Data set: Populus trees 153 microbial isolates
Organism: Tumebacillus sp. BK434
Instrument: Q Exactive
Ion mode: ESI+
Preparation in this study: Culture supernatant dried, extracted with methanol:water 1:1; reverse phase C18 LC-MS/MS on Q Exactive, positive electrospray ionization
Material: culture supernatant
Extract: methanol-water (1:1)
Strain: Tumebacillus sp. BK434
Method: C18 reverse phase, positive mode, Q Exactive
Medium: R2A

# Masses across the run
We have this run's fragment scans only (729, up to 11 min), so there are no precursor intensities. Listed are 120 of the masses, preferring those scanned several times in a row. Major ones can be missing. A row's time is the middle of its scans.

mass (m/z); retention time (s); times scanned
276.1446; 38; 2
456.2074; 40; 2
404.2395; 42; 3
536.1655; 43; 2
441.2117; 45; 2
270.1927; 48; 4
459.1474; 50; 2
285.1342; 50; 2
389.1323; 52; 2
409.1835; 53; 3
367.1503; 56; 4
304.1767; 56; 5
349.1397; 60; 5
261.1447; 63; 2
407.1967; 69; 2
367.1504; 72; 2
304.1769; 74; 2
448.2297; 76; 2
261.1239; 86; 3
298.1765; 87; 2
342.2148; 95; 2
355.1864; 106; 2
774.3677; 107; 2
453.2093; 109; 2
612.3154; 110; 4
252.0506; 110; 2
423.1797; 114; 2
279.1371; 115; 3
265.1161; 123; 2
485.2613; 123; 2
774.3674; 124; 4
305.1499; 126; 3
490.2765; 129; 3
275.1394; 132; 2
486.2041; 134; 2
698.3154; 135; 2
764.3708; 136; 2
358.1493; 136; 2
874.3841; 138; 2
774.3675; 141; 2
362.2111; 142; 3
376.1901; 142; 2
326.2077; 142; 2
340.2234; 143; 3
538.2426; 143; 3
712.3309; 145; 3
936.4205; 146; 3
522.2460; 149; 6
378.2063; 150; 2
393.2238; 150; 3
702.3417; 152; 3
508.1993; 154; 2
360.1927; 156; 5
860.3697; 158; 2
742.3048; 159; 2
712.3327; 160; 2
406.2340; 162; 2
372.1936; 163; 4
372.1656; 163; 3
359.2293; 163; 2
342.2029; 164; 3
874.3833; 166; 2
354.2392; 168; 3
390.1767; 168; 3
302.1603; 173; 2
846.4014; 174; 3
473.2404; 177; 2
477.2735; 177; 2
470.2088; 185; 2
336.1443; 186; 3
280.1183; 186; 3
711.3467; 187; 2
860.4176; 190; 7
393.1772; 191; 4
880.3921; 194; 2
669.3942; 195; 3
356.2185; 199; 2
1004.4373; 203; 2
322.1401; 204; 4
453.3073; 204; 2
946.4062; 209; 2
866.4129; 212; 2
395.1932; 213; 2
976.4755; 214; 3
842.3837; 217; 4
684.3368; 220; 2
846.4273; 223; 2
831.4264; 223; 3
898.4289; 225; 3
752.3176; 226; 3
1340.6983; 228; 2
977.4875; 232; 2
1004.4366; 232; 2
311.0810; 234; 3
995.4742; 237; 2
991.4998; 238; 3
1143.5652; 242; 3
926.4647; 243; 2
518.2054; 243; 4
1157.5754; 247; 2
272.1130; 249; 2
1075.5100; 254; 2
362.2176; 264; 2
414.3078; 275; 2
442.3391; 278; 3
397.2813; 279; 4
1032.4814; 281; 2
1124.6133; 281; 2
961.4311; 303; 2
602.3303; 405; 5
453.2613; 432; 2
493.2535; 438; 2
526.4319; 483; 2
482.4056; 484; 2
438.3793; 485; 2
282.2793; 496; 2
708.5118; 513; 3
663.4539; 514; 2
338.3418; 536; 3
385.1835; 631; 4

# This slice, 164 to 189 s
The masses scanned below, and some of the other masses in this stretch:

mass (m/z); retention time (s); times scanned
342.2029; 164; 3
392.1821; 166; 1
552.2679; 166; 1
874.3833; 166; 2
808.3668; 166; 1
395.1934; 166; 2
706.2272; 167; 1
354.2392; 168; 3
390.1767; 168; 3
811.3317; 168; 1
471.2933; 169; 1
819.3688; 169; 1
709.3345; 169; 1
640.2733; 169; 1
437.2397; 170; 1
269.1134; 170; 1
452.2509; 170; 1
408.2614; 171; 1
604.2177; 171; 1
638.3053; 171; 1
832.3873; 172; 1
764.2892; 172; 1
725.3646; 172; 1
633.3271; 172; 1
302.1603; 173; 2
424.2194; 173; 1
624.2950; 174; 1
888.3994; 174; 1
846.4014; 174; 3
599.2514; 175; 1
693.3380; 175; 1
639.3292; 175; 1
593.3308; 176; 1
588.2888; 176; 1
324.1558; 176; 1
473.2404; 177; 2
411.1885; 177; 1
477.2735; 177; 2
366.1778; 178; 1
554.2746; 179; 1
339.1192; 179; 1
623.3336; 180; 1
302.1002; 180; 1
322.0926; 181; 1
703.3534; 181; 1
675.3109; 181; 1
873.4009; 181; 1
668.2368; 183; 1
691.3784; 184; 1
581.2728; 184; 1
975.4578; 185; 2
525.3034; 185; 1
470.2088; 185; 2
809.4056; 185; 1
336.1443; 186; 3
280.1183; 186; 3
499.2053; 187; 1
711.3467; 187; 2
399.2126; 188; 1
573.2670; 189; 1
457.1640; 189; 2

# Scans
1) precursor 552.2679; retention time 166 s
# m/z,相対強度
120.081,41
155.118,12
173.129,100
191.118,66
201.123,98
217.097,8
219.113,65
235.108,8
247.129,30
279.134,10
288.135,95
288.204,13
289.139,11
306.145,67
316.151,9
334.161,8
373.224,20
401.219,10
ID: Best ion formula, uncertain: C25H38N5O9+. (p = 0.66).
Annotated peaks:
120.081 = C8H10N+
155.118 = C8H15N2O+
173.129 = C8H17N2O2+
191.118 = C11H15N2O+
201.123 = C9H17N2O3+
217.097 = C12H13N2O2+
219.113 = C12H15N2O2+
235.108 = C12H15N2O3+
247.129 = C10H19N2O5+
279.134 = C14H19N2O4+
288.135 = C15H18N3O3+
288.204 = C12H26N5O3+
306.145 = C15H20N3O4+
316.151 = C13H22N3O6+
334.161 = C13H24N3O7+

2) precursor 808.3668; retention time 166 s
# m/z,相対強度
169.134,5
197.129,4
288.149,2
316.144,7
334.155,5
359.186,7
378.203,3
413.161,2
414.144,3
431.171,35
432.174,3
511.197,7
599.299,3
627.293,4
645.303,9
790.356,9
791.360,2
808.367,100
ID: C35H54N9O11S+; most likely C35H53N9O11S as [M+H]+. No structure assigned. (p = 0.78).
Annotated peaks:
169.134 = C9H17N2O+
790.356 = C35H52N9O10S+ loss of H2O
808.367 = C35H54N9O11S+ (precursor)

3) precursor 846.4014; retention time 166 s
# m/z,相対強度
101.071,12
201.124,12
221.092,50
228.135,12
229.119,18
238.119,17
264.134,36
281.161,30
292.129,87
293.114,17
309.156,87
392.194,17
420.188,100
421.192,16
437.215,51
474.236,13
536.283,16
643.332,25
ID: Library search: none. Formula: undetermined. Fragments with one fitting formula: 101.071 C4H9N2O+.

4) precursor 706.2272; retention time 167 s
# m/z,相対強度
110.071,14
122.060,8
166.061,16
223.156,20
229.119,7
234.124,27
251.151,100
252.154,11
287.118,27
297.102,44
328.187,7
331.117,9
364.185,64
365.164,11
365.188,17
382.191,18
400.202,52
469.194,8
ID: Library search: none. Formula: undetermined. Fragments with one fitting formula: 122.060 C7H8NO+, 110.071 C5H8N3+.

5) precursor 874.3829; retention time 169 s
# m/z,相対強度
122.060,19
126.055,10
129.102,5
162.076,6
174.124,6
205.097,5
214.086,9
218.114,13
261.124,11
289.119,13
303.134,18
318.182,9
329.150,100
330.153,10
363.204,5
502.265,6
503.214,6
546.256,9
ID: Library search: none. Formula: undetermined. Fragments with one fitting formula: 174.124 C7H16N3O2+, 162.076 C6H12NO4+, 126.055 C6H8NO2+, 122.060 C7H8NO+.

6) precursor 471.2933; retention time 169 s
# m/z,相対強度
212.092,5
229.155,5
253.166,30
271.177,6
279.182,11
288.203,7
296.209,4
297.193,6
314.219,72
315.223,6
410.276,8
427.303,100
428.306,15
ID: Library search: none. Formula: undetermined. Losses from the precursor: CO2 to 427.303.

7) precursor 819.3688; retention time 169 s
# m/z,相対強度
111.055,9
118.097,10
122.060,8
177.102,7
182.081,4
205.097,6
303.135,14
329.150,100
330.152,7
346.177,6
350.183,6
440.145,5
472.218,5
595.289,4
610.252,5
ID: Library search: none. Formula: undetermined. Fragments with one fitting formula: 122.060 C7H8NO+, 118.097 C4H12N3O+, 111.055 C5H7N2O+.

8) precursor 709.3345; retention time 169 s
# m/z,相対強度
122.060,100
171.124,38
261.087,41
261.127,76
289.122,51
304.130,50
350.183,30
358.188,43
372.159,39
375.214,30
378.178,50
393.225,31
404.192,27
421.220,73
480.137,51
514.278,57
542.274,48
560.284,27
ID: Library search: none. Tentative formulas, best first: C38H49N2O11+, score 0.22. Fragments with one fitting formula: 171.124 C7H15N4O+, 122.060 C7H8NO+.

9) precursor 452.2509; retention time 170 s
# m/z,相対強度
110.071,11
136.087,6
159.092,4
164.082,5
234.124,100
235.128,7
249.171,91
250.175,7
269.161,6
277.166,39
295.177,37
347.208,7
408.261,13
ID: Best ion formula, uncertain: C21H34N5O6+. (p = 0.60).
Annotated peaks:
110.071 = C5H8N3+
136.087 = C7H10N3+
159.092 = C10H11N2+
164.082 = C8H10N3O+
234.124 = C12H16N3O2+
249.171 = C13H21N4O+
269.161 = C12H21N4O3+
277.166 = C14H21N4O2+
295.177 = C14H23N4O3+
347.208 = C18H27N4O3+
408.261 = C20H34N5O4+ loss of CO2

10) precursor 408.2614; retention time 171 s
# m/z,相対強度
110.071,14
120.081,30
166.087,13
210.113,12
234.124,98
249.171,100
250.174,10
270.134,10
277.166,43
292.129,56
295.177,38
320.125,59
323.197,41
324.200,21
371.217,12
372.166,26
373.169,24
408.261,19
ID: C20H34N5O4+; most likely C20H33N5O4 as [M+H]+. No structure assigned. This scan alone may not settle the call. (p = 0.79).
Annotated peaks:
110.071 = C5H8N3+
120.081 = C8H10N+
166.087 = C9H12NO2+
210.113 = C11H16NO3+
234.124 = C12H16N3O2+
249.171 = C13H21N4O+
277.166 = C14H21N4O2+
292.129 = C14H18N3O4+
295.177 = C14H23N4O3+
323.197 = C17H27N2O4+ loss of C3H7N3
408.261 = C20H34N5O4+ (precursor)

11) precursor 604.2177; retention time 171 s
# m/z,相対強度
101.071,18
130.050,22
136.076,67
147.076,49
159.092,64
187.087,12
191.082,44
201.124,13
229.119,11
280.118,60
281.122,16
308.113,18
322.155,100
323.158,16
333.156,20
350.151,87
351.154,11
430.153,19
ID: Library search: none. Formula: undetermined. Fragments with one fitting formula: 159.092 C10H11N2+, 147.076 C5H11N2O3+, 136.076 C8H10NO+, 130.050 C5H8NO3+, 101.071 C4H9N2O+. Often a marker: 159.092 (tryptophan immonium), 136.076 (tyrosine immonium); isomers are possible.

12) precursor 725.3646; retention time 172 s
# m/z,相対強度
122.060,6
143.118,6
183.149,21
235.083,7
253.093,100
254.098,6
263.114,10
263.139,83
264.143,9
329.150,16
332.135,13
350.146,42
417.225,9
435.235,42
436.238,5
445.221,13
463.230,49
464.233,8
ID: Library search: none. Formula: undetermined. Fragments with one fitting formula: 143.118 C7H15N2O+, 122.060 C7H8NO+.

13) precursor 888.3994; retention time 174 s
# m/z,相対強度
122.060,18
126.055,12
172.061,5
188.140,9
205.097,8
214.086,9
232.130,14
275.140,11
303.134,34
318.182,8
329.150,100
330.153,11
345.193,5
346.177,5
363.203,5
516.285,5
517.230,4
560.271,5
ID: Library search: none. Formula: undetermined. Fragments with one fitting formula: 126.055 C6H8NO2+, 122.060 C7H8NO+.

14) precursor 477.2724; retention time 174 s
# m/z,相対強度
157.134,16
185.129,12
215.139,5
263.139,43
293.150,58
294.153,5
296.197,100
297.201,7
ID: Best ion formula, uncertain: C24H37N4O6+. This scan alone may not settle the call. (p = 0.69).
Annotated peaks:
157.134 = C8H17N2O+
185.129 = C9H17N2O2+
215.139 = C10H19N2O3+
263.139 = C14H19N2O3+
293.150 = C15H21N2O4+
296.197 = C15H26N3O3+

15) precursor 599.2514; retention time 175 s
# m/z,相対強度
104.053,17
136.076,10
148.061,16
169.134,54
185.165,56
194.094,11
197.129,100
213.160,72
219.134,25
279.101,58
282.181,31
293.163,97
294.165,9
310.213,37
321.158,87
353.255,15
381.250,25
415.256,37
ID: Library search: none. Formula: undetermined. Fragments with one fitting formula: 169.134 C9H17N2O+, 148.061 C5H10NO4+, 136.076 C8H10NO+.

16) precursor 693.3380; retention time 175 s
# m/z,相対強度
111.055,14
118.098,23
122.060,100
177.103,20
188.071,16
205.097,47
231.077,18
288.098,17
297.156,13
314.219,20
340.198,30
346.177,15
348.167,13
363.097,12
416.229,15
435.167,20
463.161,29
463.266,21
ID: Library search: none. Formula: undetermined. Fragments with one fitting formula: 122.060 C7H8NO+, 118.098 C4H12N3O+, 111.055 C5H7N2O+.

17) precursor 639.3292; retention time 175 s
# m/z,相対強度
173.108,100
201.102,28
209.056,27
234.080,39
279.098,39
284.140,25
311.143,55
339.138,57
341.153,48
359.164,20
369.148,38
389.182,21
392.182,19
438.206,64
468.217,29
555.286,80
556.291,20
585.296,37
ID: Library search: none. Formula: undetermined. Fragments with one fitting formula: 173.108 C11H13N2+.

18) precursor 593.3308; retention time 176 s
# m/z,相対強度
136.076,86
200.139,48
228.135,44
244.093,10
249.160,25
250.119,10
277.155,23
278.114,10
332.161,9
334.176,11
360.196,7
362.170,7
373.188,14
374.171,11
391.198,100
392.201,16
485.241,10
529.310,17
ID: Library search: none. Formula: undetermined. Fragments with one fitting formula: 136.076 C8H10NO+. Often a marker: 136.076 (tyrosine immonium); isomers are possible.

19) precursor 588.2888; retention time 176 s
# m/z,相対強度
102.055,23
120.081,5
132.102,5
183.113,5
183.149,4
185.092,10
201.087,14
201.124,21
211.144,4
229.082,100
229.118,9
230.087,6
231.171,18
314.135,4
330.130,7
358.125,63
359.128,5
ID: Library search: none. Formula: undetermined. Fragments with one fitting formula: 120.081 C8H10N+, 102.055 C4H8NO2+.

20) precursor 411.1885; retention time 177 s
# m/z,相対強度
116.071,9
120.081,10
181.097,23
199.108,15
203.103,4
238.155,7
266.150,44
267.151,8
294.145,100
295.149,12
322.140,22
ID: Best ion formula, uncertain: C18H27N4O7+. (p = 0.56).
Annotated peaks:
116.071 = C5H10NO2+
120.081 = C8H10N+
181.097 = C9H13N2O2+
199.108 = C9H15N2O3+
203.103 = C8H15N2O4+
238.155 = C12H20N3O2+
266.150 = C13H20N3O3+
267.151 = C17H19N2O+
294.145 = C14H20N3O4+
322.140 = C15H20N3O5+ loss of C3H7NO2

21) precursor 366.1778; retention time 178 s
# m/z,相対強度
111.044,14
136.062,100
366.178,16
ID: C16H24N5O5+; most likely C16H23N5O5 as [M+H]+. No structure assigned. (p = 0.86).
Annotated peaks:
111.044 = C6H7O2+
136.062 = C5H6N5+
366.178 = C16H24N5O5+ (precursor)

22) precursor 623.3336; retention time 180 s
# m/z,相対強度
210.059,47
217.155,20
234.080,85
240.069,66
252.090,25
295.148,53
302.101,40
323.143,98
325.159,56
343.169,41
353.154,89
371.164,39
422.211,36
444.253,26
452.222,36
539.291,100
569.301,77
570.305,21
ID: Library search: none. Formula: undetermined. Losses from the precursor: 3 H2O to 569.301.

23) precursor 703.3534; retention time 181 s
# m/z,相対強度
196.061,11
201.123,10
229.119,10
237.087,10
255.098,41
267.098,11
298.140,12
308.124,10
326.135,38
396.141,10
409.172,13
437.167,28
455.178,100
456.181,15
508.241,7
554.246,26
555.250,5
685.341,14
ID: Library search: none. Tentative formulas, best first: C39H51N4O6S+, score 0.11. Losses from the precursor: H2O to 685.341.

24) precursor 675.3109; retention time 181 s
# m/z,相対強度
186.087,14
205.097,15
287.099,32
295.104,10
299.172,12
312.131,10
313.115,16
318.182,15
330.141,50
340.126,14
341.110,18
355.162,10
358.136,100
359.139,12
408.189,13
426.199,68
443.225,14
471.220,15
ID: Best ion formula, uncertain: C30H43N8O10+. (p = 0.56).
Annotated peaks:
186.087 = C7H12N3O3+
205.097 = C11H13N2O2+
287.099 = C10H15N4O6+
312.131 = C12H18N5O5+
318.182 = C17H24N3O3+
330.141 = C12H20N5O6+
340.126 = C13H18N5O6+
358.136 = C13H20N5O7+
426.199 = C18H28N5O7+
443.225 = C18H31N6O7+
471.220 = C19H31N6O8+

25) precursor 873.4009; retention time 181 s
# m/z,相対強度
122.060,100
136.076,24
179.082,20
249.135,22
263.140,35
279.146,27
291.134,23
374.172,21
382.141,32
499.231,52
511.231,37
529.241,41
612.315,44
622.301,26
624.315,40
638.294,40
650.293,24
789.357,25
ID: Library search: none. Formula: undetermined. Fragments with one fitting formula: 136.076 C8H10NO+, 122.060 C7H8NO+. Often a marker: 136.076 (tyrosine immonium); isomers are possible.

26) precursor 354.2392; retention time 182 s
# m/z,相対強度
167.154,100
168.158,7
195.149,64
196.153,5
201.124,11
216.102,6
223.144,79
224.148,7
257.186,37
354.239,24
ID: C18H32N3O4+; most likely C18H31N3O4 as [M+H]+. No structure assigned. (p = 0.92).
Annotated peaks:
167.154 = C10H19N2+
195.149 = C11H19N2O+
201.124 = C9H17N2O3+
223.144 = C12H19N2O2+
257.186 = C13H25N2O3+ loss of C5H7NO
354.239 = C18H32N3O4+ (precursor)

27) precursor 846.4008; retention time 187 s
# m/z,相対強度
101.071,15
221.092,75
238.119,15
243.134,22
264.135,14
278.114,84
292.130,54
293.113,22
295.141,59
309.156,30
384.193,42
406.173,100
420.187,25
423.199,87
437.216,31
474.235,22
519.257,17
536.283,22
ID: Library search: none. Formula: undetermined. Fragments with one fitting formula: 101.071 C4H9N2O+.

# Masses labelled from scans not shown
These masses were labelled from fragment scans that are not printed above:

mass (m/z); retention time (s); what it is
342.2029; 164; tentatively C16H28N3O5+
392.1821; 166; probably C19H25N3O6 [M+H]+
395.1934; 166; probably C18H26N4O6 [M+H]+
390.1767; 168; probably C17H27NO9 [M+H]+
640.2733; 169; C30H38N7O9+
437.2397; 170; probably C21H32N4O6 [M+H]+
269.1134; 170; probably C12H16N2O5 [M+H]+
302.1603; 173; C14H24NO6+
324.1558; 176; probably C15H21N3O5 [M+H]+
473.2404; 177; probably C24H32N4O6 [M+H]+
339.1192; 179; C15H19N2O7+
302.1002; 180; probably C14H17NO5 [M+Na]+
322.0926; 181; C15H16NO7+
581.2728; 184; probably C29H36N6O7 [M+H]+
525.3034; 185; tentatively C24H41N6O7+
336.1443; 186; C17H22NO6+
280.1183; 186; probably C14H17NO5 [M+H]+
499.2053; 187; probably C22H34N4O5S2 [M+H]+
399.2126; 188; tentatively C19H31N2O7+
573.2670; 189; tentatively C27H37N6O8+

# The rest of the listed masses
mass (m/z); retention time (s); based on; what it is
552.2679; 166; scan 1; tentatively C25H38N5O9+
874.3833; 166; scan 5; unassigned
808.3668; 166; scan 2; probably C35H53N9O11S [M+H]+
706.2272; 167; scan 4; unassigned
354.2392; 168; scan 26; probably C18H31N3O4 [M+H]+
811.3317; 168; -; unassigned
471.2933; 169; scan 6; unassigned
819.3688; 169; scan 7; unassigned
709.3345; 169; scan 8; unassigned
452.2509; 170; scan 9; tentatively C21H34N5O6+
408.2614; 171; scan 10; probably C20H33N5O4 [M+H]+
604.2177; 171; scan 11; unassigned
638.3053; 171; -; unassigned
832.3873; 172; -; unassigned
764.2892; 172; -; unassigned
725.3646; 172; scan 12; unassigned
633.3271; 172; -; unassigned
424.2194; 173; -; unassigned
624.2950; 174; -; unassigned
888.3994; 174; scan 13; unassigned
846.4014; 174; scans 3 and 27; unassigned
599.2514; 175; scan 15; unassigned
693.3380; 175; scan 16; unassigned
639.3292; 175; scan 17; unassigned
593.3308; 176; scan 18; unassigned
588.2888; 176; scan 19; unassigned
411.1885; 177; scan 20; tentatively C18H27N4O7+
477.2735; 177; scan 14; tentatively C24H37N4O6+
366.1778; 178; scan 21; probably C16H23N5O5 [M+H]+
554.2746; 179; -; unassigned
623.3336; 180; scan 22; unassigned
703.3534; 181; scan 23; unassigned
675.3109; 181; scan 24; tentatively C30H43N8O10+
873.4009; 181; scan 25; unassigned
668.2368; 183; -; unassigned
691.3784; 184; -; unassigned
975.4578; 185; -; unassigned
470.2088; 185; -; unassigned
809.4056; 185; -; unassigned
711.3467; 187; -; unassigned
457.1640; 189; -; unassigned